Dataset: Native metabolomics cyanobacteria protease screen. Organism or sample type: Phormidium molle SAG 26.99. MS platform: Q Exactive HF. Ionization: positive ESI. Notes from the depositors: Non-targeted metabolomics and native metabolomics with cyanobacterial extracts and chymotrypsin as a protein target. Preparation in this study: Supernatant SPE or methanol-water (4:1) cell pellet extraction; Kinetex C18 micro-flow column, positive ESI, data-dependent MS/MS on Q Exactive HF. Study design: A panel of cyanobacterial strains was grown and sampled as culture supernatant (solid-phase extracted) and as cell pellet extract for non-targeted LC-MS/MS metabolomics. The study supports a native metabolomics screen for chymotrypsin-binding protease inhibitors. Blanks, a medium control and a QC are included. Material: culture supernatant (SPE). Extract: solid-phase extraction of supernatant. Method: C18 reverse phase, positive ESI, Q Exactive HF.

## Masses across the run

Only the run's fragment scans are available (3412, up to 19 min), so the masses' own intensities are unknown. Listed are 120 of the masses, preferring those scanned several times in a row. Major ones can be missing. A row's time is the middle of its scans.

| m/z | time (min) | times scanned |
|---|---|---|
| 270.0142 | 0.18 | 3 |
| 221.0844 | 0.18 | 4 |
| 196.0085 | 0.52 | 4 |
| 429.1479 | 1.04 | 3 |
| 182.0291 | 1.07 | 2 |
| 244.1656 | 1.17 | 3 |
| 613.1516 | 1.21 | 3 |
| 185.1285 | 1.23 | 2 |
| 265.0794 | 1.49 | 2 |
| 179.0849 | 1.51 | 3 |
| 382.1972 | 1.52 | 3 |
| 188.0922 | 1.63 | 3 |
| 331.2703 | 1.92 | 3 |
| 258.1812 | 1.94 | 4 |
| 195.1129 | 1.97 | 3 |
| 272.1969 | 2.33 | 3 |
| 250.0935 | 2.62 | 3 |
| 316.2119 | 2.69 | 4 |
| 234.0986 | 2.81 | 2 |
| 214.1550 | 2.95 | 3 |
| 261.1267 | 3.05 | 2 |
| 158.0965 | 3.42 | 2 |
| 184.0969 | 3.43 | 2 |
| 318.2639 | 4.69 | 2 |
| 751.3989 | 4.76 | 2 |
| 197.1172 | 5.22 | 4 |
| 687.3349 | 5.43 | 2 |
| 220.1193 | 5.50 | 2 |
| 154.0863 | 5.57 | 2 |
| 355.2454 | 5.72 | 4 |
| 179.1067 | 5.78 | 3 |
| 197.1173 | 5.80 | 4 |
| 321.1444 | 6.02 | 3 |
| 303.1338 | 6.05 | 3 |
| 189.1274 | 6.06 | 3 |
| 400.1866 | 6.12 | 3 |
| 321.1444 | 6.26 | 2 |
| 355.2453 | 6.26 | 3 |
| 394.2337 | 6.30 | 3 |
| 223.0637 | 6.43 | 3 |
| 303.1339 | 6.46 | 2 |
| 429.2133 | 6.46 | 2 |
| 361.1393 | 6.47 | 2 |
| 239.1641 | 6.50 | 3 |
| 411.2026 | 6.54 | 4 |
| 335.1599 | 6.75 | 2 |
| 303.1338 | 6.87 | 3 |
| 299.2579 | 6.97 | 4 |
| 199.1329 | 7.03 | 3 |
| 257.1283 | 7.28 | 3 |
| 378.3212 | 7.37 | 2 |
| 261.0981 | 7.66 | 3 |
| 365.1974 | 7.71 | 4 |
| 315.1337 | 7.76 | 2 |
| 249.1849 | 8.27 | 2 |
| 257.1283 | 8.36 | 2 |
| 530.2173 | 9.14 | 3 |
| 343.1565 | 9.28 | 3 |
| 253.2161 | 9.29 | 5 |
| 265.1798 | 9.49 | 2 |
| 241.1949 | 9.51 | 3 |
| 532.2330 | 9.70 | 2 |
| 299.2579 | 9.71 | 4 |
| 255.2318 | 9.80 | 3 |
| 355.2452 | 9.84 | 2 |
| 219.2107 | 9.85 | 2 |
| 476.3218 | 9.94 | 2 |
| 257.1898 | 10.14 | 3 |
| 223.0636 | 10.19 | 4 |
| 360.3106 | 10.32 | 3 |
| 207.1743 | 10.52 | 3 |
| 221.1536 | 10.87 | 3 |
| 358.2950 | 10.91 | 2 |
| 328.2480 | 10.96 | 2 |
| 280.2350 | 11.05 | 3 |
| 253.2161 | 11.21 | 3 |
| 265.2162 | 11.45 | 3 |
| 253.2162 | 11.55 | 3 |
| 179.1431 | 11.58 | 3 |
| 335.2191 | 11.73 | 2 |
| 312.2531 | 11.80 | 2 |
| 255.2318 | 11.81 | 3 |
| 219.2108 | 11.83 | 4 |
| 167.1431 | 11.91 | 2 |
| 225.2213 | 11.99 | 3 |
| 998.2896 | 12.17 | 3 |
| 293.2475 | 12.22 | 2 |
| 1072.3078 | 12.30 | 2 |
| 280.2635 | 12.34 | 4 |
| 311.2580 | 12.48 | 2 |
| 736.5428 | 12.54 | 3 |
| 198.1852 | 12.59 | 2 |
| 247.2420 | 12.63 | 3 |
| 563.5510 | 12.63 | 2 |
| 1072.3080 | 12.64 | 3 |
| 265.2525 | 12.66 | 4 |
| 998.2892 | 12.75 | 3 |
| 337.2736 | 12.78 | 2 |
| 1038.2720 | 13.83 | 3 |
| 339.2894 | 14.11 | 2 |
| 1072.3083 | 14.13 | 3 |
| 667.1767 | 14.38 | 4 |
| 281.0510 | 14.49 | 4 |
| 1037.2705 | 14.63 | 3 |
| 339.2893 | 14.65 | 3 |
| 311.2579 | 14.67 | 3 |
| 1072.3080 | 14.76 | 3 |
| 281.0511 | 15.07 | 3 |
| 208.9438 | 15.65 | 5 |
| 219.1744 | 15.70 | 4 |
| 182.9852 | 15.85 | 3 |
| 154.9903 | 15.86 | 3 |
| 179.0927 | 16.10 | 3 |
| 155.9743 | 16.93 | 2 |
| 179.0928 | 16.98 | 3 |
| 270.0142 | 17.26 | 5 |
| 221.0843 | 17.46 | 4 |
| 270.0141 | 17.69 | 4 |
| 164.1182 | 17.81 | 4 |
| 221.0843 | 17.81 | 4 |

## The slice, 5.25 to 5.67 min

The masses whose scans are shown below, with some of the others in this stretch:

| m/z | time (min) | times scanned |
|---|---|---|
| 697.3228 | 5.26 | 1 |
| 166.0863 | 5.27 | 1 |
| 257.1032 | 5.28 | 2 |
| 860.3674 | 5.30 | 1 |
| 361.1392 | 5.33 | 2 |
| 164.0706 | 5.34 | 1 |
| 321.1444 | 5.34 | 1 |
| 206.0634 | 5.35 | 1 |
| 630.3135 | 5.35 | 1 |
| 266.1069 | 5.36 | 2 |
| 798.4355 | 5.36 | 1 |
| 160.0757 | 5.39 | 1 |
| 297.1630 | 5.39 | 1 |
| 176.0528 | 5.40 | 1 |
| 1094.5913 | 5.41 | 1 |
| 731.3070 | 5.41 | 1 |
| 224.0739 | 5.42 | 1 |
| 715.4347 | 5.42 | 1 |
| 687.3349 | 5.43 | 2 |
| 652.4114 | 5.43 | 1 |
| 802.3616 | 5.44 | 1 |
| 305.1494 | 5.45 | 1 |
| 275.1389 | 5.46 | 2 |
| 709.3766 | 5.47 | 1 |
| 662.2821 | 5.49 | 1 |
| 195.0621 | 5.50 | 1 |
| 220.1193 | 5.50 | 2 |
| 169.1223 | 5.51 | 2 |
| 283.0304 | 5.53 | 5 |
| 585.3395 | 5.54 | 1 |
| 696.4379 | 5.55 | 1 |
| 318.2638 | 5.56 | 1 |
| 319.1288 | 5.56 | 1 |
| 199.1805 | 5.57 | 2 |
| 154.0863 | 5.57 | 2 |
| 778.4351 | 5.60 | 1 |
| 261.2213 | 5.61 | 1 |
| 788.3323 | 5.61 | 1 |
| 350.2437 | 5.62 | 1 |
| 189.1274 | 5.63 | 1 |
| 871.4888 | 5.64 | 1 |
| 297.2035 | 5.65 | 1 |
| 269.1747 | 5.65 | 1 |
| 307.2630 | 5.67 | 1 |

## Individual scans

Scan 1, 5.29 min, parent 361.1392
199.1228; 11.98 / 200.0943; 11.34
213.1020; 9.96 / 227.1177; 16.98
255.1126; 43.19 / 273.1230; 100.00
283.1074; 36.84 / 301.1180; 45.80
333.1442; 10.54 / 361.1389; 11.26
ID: Likely formula C18H20N2O6 ([M+H]+, ion C18H21N2O6+).

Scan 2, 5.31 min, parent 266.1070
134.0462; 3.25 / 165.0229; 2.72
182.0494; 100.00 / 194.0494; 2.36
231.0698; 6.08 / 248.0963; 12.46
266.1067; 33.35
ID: Likely CSc1nc(NCC=C(C)CO)c2[nH]cnc2n1 (C11H15N5OS, [M+H]+). (p = 0.80).
Possible structures for C11H15N5OS [M+H]+ (probability):
CSc1nc(NCC=C(C)CO)c2[nH]cnc2n1, p=80%
something else, p=20%
Fragment ions:
m/z 182.0494 C6H8N5S+ (piece *Nc1nc(SC)nc2nc[nH]c12)
m/z 231.0698 C11H11N4S+ (loss of H2O + NH3)
m/z 248.0963 C11H14N5S+ (loss of H2O)
m/z 266.1067 C11H16N5OS+ (precursor)

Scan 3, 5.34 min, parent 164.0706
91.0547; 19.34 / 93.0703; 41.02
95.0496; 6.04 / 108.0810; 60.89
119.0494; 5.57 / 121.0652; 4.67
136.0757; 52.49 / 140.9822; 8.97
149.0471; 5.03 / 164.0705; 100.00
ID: The ion is C9H10NO2+. (p = 1.00).
Fragment ions:
m/z 91.0547 C7H7+ (loss of C2H3NO2)
m/z 93.0703 C7H9+ (loss of C2HNO2)
m/z 95.0496 C6H7O+ (loss of C3H3NO)
m/z 108.0810 C7H10N+ (loss of C2O2)
m/z 119.0494 C8H7O+ (loss of CH3NO)
m/z 121.0652 C8H9O+ (loss of HNCO)
m/z 136.0757 C8H10NO+ (loss of CO)
m/z 164.0705 C9H10NO2+ (precursor)

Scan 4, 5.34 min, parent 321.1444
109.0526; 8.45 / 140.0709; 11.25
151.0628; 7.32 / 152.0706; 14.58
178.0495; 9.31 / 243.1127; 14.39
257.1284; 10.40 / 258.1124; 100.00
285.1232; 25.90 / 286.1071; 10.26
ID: The ion is C16H21N2O5+. (p = 0.99).
Fragment ions:
m/z 140.0709 C7H10NO2+
m/z 152.0706 C8H10NO2+
m/z 178.0495 C9H8NO3+
m/z 243.1127 C14H15N2O2+ (loss of C2H6O3)
m/z 257.1284 C15H17N2O2+ (loss of CH2O2 + H2O)
m/z 258.1124 C15H16NO3+ (loss of CH5NO2)
m/z 285.1232 C16H17N2O3+ (loss of 2 H2O)

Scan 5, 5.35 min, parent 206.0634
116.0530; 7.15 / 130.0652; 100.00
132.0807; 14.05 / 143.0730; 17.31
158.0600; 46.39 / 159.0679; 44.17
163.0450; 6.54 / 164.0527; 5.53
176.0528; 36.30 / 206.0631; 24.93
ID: Likely formula C11H11NOS ([M+H]+, ion C11H12NOS+). (p = 0.94).
Possible structures for C11H11NOS [M+H]+ (probability):
CSC(C=O)c1c[nH]c2ccccc12 (in silico), p=9%
CSc1[nH]c2ccccc2c1CC=O (in silico), p=5%
S-methyl 2-(1H-indol-3-yl)ethanethioate, CSC(=O)Cc1c[nH]c2ccccc12, p=5%
something else, p=81%
Fragment ions:
m/z 130.0652 C9H8N+ (loss of C2H4OS)
m/z 132.0807 C9H10N+ (loss of C2H2OS)
m/z 143.0730 C10H9N+•
m/z 158.0600 C10H8NO+ (loss of CH4S)
m/z 159.0679 C10H9NO+•
m/z 164.0527 C9H10NS+ (loss of C2H2O)
m/z 176.0528 C10H10NS+ (loss of CH2O)
m/z 206.0631 C11H12NOS+ (precursor)

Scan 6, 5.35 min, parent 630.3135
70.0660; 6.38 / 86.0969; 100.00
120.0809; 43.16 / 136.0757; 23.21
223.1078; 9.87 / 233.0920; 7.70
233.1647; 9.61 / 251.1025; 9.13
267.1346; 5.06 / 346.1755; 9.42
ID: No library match. No confident formula. Small ions: 136.0757 C8H10NO+, 120.0809 C8H10N+, 86.0969 C5H12N+.

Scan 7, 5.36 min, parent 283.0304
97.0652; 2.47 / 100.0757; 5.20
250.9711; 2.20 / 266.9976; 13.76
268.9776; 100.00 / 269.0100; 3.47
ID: Reads as inorganic or metal-containing ion. (p = 0.80)

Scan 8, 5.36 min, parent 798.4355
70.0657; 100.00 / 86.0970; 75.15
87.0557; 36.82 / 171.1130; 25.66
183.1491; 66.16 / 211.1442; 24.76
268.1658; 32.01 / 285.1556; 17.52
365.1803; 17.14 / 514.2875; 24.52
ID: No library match. No confident formula. Small ions: 171.1130 C8H15N2O2+, 87.0557 C3H7N2O+, 86.0970 C5H12N+, 70.0657 C4H8N+.

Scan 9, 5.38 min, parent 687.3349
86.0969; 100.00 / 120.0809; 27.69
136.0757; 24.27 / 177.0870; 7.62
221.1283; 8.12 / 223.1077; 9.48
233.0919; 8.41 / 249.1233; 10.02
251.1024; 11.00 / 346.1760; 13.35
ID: The ion is C33H47N6O10+. (p = 0.99).
Fragment ions:
m/z 86.0969 C5H12N+
m/z 120.0809 C8H10N+
m/z 136.0757 C8H10NO+
m/z 177.0870 C6H13N2O4+
m/z 221.1283 C12H17N2O2+
m/z 223.1077 C11H15N2O3+
m/z 233.0919 C12H13N2O3+
m/z 249.1233 C13H17N2O3+
m/z 251.1024 C12H15N2O4+
m/z 346.1760 C16H22N6O3+•

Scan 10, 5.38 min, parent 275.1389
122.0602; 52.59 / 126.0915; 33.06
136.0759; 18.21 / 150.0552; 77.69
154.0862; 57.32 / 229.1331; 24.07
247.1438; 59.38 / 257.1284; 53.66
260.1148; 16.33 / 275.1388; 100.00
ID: Likely formula C15H18N2O3 ([M+H]+, ion C15H19N2O3+). (p = 0.81).
Fragment ions:
m/z 122.0602 C7H8NO+
m/z 126.0915 C7H12NO+
m/z 136.0759 C8H10NO+
m/z 150.0552 C8H8NO2+
m/z 154.0862 C8H12NO2+
m/z 257.1284 C15H17N2O2+ (loss of H2O)
m/z 275.1388 C15H19N2O3+ (precursor)

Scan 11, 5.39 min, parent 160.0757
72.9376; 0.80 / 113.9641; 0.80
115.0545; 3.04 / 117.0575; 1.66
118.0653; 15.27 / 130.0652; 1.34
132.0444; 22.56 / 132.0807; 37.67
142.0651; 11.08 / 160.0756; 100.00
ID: The ion is C10H10NO+. May be an in-source fragment. (p = 1.00).
Fragment ions:
m/z 115.0545 C9H7+ (loss of CH3NO)
m/z 118.0653 C8H8N+ (loss of C2H2O)
m/z 132.0444 C8H6NO+ (loss of C2H4)
m/z 132.0807 C9H10N+ (loss of CO)
m/z 142.0651 C10H8N+ (loss of H2O)
m/z 160.0756 C10H10NO+ (precursor)

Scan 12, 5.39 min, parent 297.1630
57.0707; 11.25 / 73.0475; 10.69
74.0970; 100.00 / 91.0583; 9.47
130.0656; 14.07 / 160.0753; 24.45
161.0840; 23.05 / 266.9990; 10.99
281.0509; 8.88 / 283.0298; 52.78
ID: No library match. No confident formula. Small ions: 74.0970 C4H12N+.

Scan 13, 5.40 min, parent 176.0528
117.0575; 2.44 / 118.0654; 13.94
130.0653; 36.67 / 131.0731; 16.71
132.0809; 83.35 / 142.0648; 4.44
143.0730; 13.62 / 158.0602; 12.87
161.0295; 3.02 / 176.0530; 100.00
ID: The ion is C10H10NS+. (p = 0.98).
Fragment ions:
m/z 118.0654 C8H8N+ (loss of C2H2S)
m/z 130.0653 C9H8N+ (loss of CH2S)
m/z 131.0731 C9H9N+•
m/z 132.0809 C9H10N+ (loss of CS)
m/z 142.0648 C10H8N+ (loss of H2S)
m/z 143.0730 C10H9N+•
m/z 176.0530 C10H10NS+ (precursor)

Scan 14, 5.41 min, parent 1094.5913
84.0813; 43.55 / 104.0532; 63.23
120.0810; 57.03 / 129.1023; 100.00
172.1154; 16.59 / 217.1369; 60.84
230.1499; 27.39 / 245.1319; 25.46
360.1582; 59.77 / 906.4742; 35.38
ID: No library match. No confident formula. Small ions: 129.1023 C6H13N2O+, 120.0810 C8H10N+, 84.0813 C5H10N+.

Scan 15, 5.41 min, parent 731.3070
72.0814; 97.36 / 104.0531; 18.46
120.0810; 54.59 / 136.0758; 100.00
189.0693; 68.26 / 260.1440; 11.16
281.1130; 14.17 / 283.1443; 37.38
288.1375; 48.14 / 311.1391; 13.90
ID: Best ion formula, uncertain: C34H47N6O10S+. (p = 0.56).
Possible structures for C34H46N6O10S [M+H]+ (probability):
CSCCC(NC(=O)CN)C(=O)NC(Cc1ccc(O)cc1)C(=O)NC(C(=O)NC(CC(=O)O)C(=O)NC(Cc1ccccc1)C(=O)O)C(C)C (in silico), p=12%
something else, p=88%
Fragment ions:
m/z 72.0814 C4H10N+
m/z 104.0531 C4H10NS+
m/z 120.0810 C8H10N+
m/z 136.0758 C8H10NO+
m/z 189.0693 C7H13N2O2S+

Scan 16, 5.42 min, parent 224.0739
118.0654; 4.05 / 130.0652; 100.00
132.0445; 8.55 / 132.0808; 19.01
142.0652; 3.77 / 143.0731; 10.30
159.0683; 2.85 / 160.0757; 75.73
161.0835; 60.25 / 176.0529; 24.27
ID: Likely formula C11H13NO2S ([M+H]+, ion C11H14NO2S+). (p = 0.94). Class: Indoles and derivatives.
Possible structures for C11H13NO2S [M+H]+ (probability):
C[S+]([O-])n1cc(CCO)c2ccccc21 (in silico), p=19%
something else, p=81%
Fragment ions:
m/z 118.0654 C8H8N+
m/z 130.0652 C9H8N+ (loss of C2H6O2S)
m/z 132.0445 C8H6NO+ (loss of C3H8OS)
m/z 132.0808 C9H10N+ (loss of C2H4O2S)
m/z 143.0731 C10H9N+•
m/z 160.0757 C10H10NO+ (loss of CH4OS)
m/z 161.0835 C10H11NO+•
m/z 176.0529 C10H10NS+ (loss of CH4O2)

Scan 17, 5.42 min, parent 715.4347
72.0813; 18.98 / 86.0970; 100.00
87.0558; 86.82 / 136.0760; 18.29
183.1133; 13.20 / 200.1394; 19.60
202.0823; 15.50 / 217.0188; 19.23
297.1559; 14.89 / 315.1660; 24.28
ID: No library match. No confident formula. Small ions: 136.0760 C8H10NO+, 87.0558 C3H7N2O+, 86.0970 C5H12N+, 72.0813 C4H10N+.

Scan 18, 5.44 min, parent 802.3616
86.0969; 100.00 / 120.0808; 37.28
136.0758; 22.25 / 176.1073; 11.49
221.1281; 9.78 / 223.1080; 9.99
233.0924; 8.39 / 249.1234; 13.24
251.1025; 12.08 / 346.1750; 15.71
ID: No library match. No confident formula. Small ions: 136.0758 C8H10NO+, 120.0808 C8H10N+, 86.0969 C5H12N+.

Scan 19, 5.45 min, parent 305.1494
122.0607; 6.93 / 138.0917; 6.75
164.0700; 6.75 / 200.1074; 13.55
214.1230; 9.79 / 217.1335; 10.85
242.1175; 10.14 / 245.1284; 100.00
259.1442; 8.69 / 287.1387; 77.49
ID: Likely formula C16H20N2O4 ([M+H]+, ion C16H21N2O4+). (p = 0.97). Class: Pyrrolines.
Possible structures for C16H20N2O4 [M+H]+ (probability):
CCC1=C(C=C2NC(=O)C(CCC(=O)O)=C2C)NC(=O)C1C, p=15%
CCC1C(=O)NC(C=C2NC(=O)C(CCC(=O)O)=C2C)=C1C, p=14%
something else, p=71%
Fragment ions:
m/z 122.0607 C7H8NO+
m/z 138.0917 C8H12NO+
m/z 200.1074 C13H14NO+
m/z 214.1230 C14H16NO+ (loss of C2H5NO3)
m/z 217.1335 C13H17N2O+ (loss of C3H4O3)
m/z 242.1175 C15H16NO2+ (loss of CH5NO2)
m/z 245.1284 C14H17N2O2+ (loss of C2H4O2)
m/z 259.1442 C15H19N2O2+ (loss of CH2O2)

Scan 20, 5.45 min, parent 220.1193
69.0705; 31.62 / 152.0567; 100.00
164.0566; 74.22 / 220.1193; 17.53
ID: Likely formula C10H13N5O ([M+H]+, ion C10H14N5O+). (p = 0.97).
Possible structures for C10H13N5O [M+H]+ (probability):
8-oxo-isopentenyladenine, CC(C)=CCNc1ncnc2[nH]c(=O)[nH]c12, p=42%
6-(3-methylbut-2-enylimino)-3,5-dihydropurin-2-one, CC(C)=CCN=C1NC(=O)NC2=NC=NC21, p=18%
something else, p=40%
Fragment ions:
m/z 69.0705 C5H9+
m/z 152.0567 C5H6N5O+ (loss of C5H8)
m/z 164.0566 C6H6N5O+ (loss of C4H8)
m/z 220.1193 C10H14N5O+ (precursor)

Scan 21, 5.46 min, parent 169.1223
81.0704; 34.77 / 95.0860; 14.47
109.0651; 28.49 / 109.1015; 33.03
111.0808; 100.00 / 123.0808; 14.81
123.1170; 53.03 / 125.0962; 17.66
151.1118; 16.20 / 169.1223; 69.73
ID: Likely formula C10H16O2 ([M+H]+, ion C10H17O2+). (p = 0.81).
Fragment ions:
m/z 81.0704 C6H9+ (loss of C4H8O2)
m/z 95.0860 C7H11+ (loss of C3H6O2)
m/z 109.0651 C7H9O+ (loss of C3H8O)
m/z 109.1015 C8H13+ (loss of C2H4O2)
m/z 111.0808 C7H11O+ (loss of C3H6O)
m/z 123.0808 C8H11O+ (loss of C2H6O)
m/z 123.1170 C9H15+ (loss of CH2O2)
m/z 125.0962 C8H13O+ (loss of C2H4O)
m/z 151.1118 C10H15O+ (loss of H2O)
m/z 169.1223 C10H17O2+ (precursor)

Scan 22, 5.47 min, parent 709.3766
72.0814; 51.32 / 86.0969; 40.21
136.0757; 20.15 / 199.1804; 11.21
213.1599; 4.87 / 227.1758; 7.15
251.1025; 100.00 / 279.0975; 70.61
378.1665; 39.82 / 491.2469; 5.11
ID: Best ion formula, uncertain: C33H53N6O11+. (p = 0.58).
Possible structures for C33H52N6O11 [M+H]+ (probability):
CC(C)CC(NC(=O)C(CC(C)C)NC(=O)C(NC(=O)C(N)CO)C(C)C)C(=O)NC(CC(=O)O)C(=O)NC(Cc1ccc(O)cc1)C(=O)O, p=13%
CCC(C)C(NC(=O)C(NC(=O)C(N)CC(C)C)C(C)C)C(=O)NC(Cc1ccc(O)cc1)C(=O)NC(CC(=O)O)C(=O)NC(CO)C(=O)O (in silico), p=6%
something else, p=81%
Fragment ions:
m/z 72.0814 C4H10N+
m/z 86.0969 C5H12N+
m/z 136.0757 C8H10NO+
m/z 199.1804 C11H23N2O+
m/z 213.1599 C11H21N2O2+
m/z 227.1758 C12H23N2O2+
m/z 251.1025 C12H15N2O4+
m/z 279.0975 C13H15N2O5+
m/z 378.1665 C18H24N3O6+
m/z 491.2469 C19H35N6O9+

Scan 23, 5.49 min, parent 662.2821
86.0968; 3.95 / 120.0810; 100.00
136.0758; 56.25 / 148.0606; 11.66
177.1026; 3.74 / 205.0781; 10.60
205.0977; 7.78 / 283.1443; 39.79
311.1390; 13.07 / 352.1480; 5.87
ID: Best ion formula, uncertain: C34H40N5O9+. (p = 0.81).
Fragment ions:
m/z 120.0810 C8H10N+
m/z 136.0758 C8H10NO+
m/z 148.0606 C5H10NO4+
m/z 205.0977 C11H13N2O2+
m/z 283.1443 C17H19N2O2+
m/z 311.1390 C18H19N2O3+
m/z 352.1480 C11H22N5O8+

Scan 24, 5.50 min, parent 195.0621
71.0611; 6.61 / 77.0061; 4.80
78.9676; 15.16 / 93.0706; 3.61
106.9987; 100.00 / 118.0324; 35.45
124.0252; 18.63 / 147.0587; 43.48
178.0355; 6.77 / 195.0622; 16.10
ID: The ion is C6H15N2OS2+. (p = 0.99).
Fragment ions:
m/z 71.0611 C3H7N2+
m/z 77.0061 C2H5OS+
m/z 78.9676 CH3S2+
m/z 106.9987 C3H7S2+ (loss of C3H8N2O)
m/z 118.0324 C4H8NOS+ (loss of C2H7NS)
m/z 124.0252 C3H10NS2+ (loss of C3H5NO)
m/z 147.0587 C5H11N2OS+ (loss of CH4S)
m/z 178.0355 C6H12NOS2+ (loss of NH3)
m/z 195.0622 C6H15N2OS2+ (precursor)

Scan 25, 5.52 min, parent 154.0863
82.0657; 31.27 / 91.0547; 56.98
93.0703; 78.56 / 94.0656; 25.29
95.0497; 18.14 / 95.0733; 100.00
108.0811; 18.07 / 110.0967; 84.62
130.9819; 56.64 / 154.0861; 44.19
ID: The ion is C8H12NO2+. (p = 1.00).
Fragment ions:
m/z 82.0657 C5H8N+ (loss of C3H4O2)
m/z 91.0547 C7H7+ (loss of CH5NO2)
m/z 93.0703 C7H9+ (loss of CH3NO2)
m/z 94.0656 C6H8N+ (loss of C2H4O2)
m/z 95.0497 C6H7O+ (loss of C2H5NO)
m/z 108.0811 C7H10N+ (loss of CH2O2)
m/z 110.0967 C7H12N+ (loss of CO2)
m/z 154.0861 C8H12NO2+ (precursor)

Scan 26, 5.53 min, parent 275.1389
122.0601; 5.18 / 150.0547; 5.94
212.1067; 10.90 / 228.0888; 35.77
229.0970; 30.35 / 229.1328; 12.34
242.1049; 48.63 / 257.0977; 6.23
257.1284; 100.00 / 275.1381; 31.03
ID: Likely formula C15H18N2O3 ([M+H]+, ion C15H19N2O3+). (p = 0.92).
Fragment ions:
m/z 122.0601 C7H8NO+
m/z 150.0547 C8H8NO2+
m/z 212.1067 C14H14NO+ (loss of CH5NO2)
m/z 229.0970 C13H13N2O2+ (loss of C2H6O)
m/z 242.1049 C14H14N2O2+•
m/z 257.1284 C15H17N2O2+ (loss of H2O)
m/z 275.1381 C15H19N2O3+ (precursor)

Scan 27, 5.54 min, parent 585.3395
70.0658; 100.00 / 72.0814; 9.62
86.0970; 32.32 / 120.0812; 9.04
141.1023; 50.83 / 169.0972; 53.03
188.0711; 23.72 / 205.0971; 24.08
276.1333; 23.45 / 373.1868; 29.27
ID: Likely formula C30H44N6O6 ([M+H]+, ion C30H45N6O6+). (p = 0.73).
Possible structures for C30H44N6O6 [M+H]+ (probability):
CC(C)CC(N)C(=O)NC(C(=O)N1CCCC1C(=O)NC(C)C(=O)NC(Cc1c[nH]c2ccccc12)C(=O)O)C(C)C (in silico), p=11%
something else, p=89%
Fragment ions:
m/z 70.0658 C4H8N+
m/z 72.0814 C4H10N+
m/z 86.0970 C5H12N+
m/z 120.0812 C8H10N+
m/z 141.1023 C7H13N2O+
m/z 169.0972 C8H13N2O2+
m/z 188.0711 C11H10NO2+
m/z 205.0971 C11H13N2O2+

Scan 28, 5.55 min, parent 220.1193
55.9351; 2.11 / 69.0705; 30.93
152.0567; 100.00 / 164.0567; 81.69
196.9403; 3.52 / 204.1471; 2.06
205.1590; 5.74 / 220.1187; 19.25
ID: Likely formula C10H13N5O ([M+H]+, ion C10H14N5O+). (p = 0.96).
Possible structures for C10H13N5O [M+H]+ (probability):
8-oxo-isopentenyladenine, CC(C)=CCNc1ncnc2[nH]c(=O)[nH]c12, p=42%
6-(3-methylbut-2-enylimino)-3,5-dihydropurin-2-one, CC(C)=CCN=C1NC(=O)NC2=NC=NC21, p=18%
something else, p=40%
Fragment ions:
m/z 69.0705 C5H9+
m/z 152.0567 C5H6N5O+ (loss of C5H8)
m/z 164.0567 C6H6N5O+ (loss of C4H8)
m/z 220.1187 C10H14N5O+ (precursor)

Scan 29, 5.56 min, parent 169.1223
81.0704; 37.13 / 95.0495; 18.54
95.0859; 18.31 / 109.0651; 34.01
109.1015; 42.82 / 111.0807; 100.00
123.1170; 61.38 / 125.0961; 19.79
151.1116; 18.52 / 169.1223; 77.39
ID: Likely formula C10H16O2 ([M+H]+, ion C10H17O2+). (p = 0.80).
Fragment ions:
m/z 81.0704 C6H9+ (loss of C4H8O2)
m/z 95.0495 C6H7O+ (loss of C4H10O)
m/z 95.0859 C7H11+ (loss of C3H6O2)
m/z 109.0651 C7H9O+ (loss of C3H8O)
m/z 109.1015 C8H13+ (loss of C2H4O2)
m/z 111.0807 C7H11O+ (loss of C3H6O)
m/z 123.1170 C9H15+ (loss of CH2O2)
m/z 125.0961 C8H13O+ (loss of C2H4O)
m/z 151.1116 C10H15O+ (loss of H2O)
m/z 169.1223 C10H17O2+ (precursor)

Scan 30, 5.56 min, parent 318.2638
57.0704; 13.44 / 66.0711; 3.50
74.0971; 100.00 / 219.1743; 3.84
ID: Best ion formula, uncertain: C17H36NO4+. (p = 0.90).
Fragment ions:
m/z 57.0704 C4H9+
m/z 74.0971 C4H12N+

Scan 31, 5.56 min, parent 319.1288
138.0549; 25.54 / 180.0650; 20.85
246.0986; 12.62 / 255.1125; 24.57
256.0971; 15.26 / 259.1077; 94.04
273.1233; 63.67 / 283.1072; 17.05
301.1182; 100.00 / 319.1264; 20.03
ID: Likely formula C16H18N2O5 ([M+H]+, ion C16H19N2O5+). (p = 0.90).
Fragment ions:
m/z 138.0549 C7H8NO2+
m/z 180.0650 C9H10NO3+
m/z 255.1125 C15H15N2O2+ (loss of CH2O2 + H2O)
m/z 256.0971 C15H14NO3+ (loss of CH5NO2)
m/z 259.1077 C14H15N2O3+ (loss of C2H4O2)
m/z 273.1233 C15H17N2O3+ (loss of CH2O2)
m/z 301.1182 C16H17N2O4+ (loss of H2O)
m/z 319.1264 C16H19N2O5+ (precursor)

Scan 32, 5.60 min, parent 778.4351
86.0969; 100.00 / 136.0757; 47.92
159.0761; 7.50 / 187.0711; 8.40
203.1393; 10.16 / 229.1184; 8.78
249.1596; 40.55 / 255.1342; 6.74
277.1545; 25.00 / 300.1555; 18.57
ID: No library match. No confident formula. Small ions: 136.0757 C8H10NO+, 86.0969 C5H12N+.

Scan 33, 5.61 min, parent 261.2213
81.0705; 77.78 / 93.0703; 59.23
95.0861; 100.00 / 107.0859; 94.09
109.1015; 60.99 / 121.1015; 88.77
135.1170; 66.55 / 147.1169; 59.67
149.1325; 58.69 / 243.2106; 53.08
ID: The ion is C18H29O+. (p = 1.00).
Fragment ions:
m/z 81.0705 C6H9+
m/z 93.0703 C7H9+
m/z 95.0861 C7H11+
m/z 107.0859 C8H11+
m/z 109.1015 C8H13+
m/z 121.1015 C9H13+
m/z 135.1170 C10H15+
m/z 147.1169 C11H15+
m/z 149.1325 C11H17+
m/z 243.2106 C18H27+ (loss of H2O)

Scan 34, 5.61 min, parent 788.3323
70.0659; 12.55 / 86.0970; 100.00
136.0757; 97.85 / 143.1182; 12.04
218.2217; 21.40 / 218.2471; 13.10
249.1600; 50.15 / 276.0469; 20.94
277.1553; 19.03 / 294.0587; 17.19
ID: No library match. No confident formula. Small ions: 143.1182 C7H15N2O+, 136.0757 C8H10NO+, 86.0970 C5H12N+.

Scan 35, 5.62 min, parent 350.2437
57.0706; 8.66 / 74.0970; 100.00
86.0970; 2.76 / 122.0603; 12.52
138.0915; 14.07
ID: C19H32N3O3+ fits the precursor's mass; [M+H]+ of C19H31N3O3. Structure not assigned.
Fragment ions:
m/z 57.0706 C4H9+
m/z 74.0970 C4H12N+
m/z 122.0603 C7H8NO+
m/z 138.0915 C8H12NO+

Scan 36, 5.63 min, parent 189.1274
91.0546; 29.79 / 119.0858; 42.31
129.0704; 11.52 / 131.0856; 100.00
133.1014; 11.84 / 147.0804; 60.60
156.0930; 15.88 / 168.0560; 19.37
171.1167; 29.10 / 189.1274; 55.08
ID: The ion is C13H17O+. (p = 1.00).
Fragment ions:
m/z 91.0546 C7H7+ (loss of C6H10O)
m/z 119.0858 C9H11+ (loss of C4H6O)
m/z 129.0704 C10H9+ (loss of C3H8O)
m/z 131.0856 C10H11+ (loss of C3H6O)
m/z 133.1014 C10H13+ (loss of C3H4O)
m/z 147.0804 C10H11O+ (loss of C3H6)
m/z 156.0930 C12H12+•
m/z 171.1167 C13H15+ (loss of H2O)
m/z 189.1274 C13H17O+ (precursor)

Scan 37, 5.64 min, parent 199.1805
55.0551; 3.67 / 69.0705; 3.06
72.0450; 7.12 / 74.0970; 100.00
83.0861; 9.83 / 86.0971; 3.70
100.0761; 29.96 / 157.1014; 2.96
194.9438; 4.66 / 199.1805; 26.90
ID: Likely formula C11H22N2O ([M+H]+, ion C11H23N2O+). (p = 0.95). Class: Organic carbonic acids and derivatives.
Possible structures for C11H22N2O [M+H]+ (probability):
3-cyclohexyl-1,1-diethylurea, CCN(CC)C(=O)NC1CCCCC1, p=20%
something else, p=80%
Fragment ions:
m/z 72.0450 C3H6NO+
m/z 74.0970 C4H12N+
m/z 83.0861 C6H11+
m/z 100.0761 C5H10NO+ (loss of C6H13N)
m/z 199.1805 C11H23N2O+ (precursor)

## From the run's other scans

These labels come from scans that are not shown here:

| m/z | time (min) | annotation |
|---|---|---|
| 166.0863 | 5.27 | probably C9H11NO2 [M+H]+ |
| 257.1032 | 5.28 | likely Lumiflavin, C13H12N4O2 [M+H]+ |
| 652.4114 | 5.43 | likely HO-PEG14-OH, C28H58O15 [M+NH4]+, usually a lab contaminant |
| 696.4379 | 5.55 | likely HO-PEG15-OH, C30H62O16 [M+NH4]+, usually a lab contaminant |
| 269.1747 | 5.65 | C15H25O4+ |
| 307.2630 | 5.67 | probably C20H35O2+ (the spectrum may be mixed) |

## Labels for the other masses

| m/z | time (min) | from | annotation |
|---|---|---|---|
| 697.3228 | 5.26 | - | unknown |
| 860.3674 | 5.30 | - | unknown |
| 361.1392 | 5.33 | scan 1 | probably C18H20N2O6 [M+H]+ |
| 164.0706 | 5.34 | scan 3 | C9H10NO2+ |
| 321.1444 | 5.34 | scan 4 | C16H21N2O5+ |
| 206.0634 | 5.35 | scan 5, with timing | probably [M+H-H2O]+ of the molecule that gives 224.0739 (C11H13NO2S) |
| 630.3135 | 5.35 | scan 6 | unknown |
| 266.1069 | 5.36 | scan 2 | likely CSc1nc(NCC=C(C)CO)c2[nH]cnc2n1, C11H15N5OS [M+H]+ |
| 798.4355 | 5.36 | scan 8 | unknown |
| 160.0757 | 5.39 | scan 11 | C10H10NO+ |
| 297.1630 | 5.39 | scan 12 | unknown |
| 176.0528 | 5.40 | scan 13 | C10H10NS+ |
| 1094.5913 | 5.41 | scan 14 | unknown |
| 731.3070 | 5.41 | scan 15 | tentatively C34H47N6O10S+ |
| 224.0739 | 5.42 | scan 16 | probably C11H13NO2S [M+H]+ |
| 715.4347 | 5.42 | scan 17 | unknown |
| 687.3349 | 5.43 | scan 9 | C33H47N6O10+ |
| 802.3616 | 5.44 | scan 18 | unknown |
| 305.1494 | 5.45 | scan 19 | probably C16H20N2O4 [M+H]+ |
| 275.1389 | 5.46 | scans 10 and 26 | probably C15H18N2O3 [M+H]+ |
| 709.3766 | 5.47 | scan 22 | tentatively C33H53N6O11+ |
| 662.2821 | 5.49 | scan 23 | tentatively C34H40N5O9+ |
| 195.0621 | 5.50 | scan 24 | C6H15N2OS2+ |
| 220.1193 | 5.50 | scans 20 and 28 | probably C10H13N5O [M+H]+ |
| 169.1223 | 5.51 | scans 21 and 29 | probably C10H16O2 [M+H]+ |
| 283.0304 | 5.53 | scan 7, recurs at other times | probably an inorganic or metal-containing ion (perhaps background, or a peak's tail) |
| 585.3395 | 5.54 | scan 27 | probably C30H44N6O6 [M+H]+ |
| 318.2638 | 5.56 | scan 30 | tentatively C17H36NO4+ |
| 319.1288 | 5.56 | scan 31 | probably C16H18N2O5 [M+H]+ |
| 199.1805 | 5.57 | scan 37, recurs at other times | probably C11H22N2O [M+H]+ (perhaps background, or a peak's tail) |
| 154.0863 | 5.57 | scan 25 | C8H12NO2+ |
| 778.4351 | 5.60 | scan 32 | unknown |
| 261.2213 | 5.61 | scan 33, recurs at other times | C18H29O+ (perhaps background, or a peak's tail) |
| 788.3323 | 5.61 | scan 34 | unknown |
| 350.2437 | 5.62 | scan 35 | probably C19H31N3O3 [M+H]+ |
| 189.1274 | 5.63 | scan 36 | C13H17O+ |
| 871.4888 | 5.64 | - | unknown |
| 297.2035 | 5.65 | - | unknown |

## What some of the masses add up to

- At 5.42 min, 2 masses probably come from one molecule, C11H13NO2S: 224.0739 [M+H]+ and 206.0634 [M+H-H2O]+.